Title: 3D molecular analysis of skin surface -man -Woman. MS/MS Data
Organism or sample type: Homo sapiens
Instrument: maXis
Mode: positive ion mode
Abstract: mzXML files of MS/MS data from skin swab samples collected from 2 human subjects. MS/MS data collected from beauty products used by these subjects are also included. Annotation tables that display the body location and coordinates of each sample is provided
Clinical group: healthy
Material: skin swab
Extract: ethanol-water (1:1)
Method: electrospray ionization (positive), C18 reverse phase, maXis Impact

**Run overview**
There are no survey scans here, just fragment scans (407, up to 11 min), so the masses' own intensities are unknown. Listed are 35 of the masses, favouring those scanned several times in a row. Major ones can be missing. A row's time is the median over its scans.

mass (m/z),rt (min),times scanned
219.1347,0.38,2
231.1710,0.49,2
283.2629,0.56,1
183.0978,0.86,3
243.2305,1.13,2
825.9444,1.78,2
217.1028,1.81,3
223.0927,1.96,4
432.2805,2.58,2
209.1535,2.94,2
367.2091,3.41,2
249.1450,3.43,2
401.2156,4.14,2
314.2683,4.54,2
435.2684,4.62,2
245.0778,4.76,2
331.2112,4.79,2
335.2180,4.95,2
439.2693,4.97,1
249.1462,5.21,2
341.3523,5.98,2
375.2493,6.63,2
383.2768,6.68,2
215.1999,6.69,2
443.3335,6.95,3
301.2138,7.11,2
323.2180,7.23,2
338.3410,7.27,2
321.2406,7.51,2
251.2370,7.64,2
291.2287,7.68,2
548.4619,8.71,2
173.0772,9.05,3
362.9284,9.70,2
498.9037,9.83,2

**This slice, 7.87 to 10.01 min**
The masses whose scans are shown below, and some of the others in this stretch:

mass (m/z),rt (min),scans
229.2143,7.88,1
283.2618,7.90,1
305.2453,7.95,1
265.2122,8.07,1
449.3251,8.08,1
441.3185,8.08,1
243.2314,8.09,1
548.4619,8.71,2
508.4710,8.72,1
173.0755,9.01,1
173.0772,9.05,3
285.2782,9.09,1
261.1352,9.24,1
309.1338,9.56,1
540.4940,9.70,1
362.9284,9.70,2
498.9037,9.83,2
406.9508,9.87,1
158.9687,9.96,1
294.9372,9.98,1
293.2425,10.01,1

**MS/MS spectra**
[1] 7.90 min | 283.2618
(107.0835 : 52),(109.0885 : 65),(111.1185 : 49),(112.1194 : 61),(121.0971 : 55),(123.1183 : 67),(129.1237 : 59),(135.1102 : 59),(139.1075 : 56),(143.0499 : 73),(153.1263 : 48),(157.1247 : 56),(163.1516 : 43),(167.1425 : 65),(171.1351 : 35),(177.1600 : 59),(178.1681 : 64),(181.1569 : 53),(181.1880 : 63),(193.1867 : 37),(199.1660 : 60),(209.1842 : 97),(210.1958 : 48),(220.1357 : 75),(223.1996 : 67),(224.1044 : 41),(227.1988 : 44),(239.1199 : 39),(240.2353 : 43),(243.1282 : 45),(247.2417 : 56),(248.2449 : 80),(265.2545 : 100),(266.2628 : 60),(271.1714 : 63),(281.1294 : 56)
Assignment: Losses from the precursor: 2 H2O to 247.2417, C4H8 to 227.1988. Fragments: 265.2545 C18H33O+, 247.2417 C18H31+, 167.1425 C11H19O+, 123.1183 C9H15+. Tentative composition C18H35O2+. Much of the strong signal is not assigned to this ion.

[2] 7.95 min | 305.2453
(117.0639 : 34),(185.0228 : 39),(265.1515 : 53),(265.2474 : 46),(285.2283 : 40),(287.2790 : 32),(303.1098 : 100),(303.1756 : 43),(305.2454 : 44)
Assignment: Composition C18H34NaO2+; not identified further. Another ion of the same compound would help confirm this. Much of the strong signal is not assigned to this ion.

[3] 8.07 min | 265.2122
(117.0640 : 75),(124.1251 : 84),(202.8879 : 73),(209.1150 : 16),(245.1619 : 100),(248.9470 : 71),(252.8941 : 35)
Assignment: Tentative composition C15H30NaO2+. Another ion of the same compound would help confirm this. Much of the strong signal is not assigned to this ion.

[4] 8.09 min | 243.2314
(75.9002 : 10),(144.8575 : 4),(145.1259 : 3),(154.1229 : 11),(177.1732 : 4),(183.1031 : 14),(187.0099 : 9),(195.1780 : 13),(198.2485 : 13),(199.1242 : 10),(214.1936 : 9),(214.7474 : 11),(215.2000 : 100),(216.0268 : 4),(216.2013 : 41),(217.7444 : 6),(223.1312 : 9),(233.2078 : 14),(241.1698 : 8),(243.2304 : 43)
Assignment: Losses from the precursor: C2H4 to 215.2000. Tentatively Ethyl tridecanoate, CCCCCCCCCCCCC(=O)OCC or a related isomer (C15H30O2, [M+H]+).

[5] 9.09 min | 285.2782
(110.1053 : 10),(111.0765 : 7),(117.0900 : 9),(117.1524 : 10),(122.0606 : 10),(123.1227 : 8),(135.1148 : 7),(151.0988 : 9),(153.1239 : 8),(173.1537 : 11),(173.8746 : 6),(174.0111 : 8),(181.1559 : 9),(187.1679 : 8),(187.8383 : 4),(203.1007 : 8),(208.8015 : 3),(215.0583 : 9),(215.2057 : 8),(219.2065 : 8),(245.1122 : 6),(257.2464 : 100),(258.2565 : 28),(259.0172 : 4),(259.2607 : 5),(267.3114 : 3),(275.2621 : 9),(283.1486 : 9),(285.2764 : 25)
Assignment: Assigned ions: 257.2464 C16H33O2+, 187.1679 C11H23O2+, 173.1537 C10H21O2+, 117.0900 C6H13O2+. Composition C18H37O2+; not identified further. Confidence 0.94. Class: Fatty Acyls.
Structure candidates for C18H36O2 [M+H]+, most likely first: stearic acid, CCCCCCCCCCCCCCCCCC(=O)O (25%) | ethyl hexadecanoate, CCCCCCCCCCCCCCCC(=O)OCC (14%) | other (61%)

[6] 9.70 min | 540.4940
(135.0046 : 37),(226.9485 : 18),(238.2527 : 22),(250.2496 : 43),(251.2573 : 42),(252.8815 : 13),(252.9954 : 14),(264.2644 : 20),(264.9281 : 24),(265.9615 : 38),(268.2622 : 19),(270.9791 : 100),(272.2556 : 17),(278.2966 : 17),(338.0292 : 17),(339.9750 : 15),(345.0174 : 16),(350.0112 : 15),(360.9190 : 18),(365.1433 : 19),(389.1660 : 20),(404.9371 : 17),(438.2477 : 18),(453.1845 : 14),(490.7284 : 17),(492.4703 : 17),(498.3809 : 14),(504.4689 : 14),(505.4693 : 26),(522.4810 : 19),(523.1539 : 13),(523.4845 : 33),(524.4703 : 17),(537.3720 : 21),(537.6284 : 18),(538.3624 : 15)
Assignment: Losses from the precursor: H2O to 522.4810. Tentative composition C33H66NO4+. This scan alone may not settle the call. Much of the strong signal is not assigned to this ion.

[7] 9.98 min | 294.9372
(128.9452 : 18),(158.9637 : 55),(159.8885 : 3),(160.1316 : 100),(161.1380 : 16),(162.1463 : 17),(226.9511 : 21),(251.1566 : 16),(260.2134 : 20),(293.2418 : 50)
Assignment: Reads as salt cluster ion. Confidence 0.80.

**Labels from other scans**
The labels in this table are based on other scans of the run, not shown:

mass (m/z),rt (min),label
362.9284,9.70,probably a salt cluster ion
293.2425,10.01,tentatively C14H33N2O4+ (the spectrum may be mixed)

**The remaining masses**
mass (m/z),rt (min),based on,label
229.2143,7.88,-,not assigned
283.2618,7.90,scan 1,tentatively C18H35O2+ (the spectrum may be mixed)
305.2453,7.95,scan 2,probably C18H34NaO2+ (the spectrum may be mixed)
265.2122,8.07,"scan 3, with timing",probably [M+Na]+ of the molecule that gives 243.2314 (tentatively Ethyl tridecanoate or an isomer)
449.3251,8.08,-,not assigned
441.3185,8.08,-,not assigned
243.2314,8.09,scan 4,"tentatively Ethyl tridecanoate or an isomer, C15H30O2 [M+H]+"
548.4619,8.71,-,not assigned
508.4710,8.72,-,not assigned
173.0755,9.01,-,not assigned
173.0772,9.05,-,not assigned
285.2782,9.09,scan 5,C18H37O2+
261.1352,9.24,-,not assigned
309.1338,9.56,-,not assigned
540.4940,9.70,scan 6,tentatively C33H66NO4+ (the spectrum may be mixed)
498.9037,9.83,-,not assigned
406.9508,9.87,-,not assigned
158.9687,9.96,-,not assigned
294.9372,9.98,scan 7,probably a salt cluster ion

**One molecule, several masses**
- At 8.09 min, 2 masses probably come from one molecule, tentatively Ethyl tridecanoate or an isomer (C15H30O2): 243.2314 [M+H]+ and 265.2122 [M+Na]+.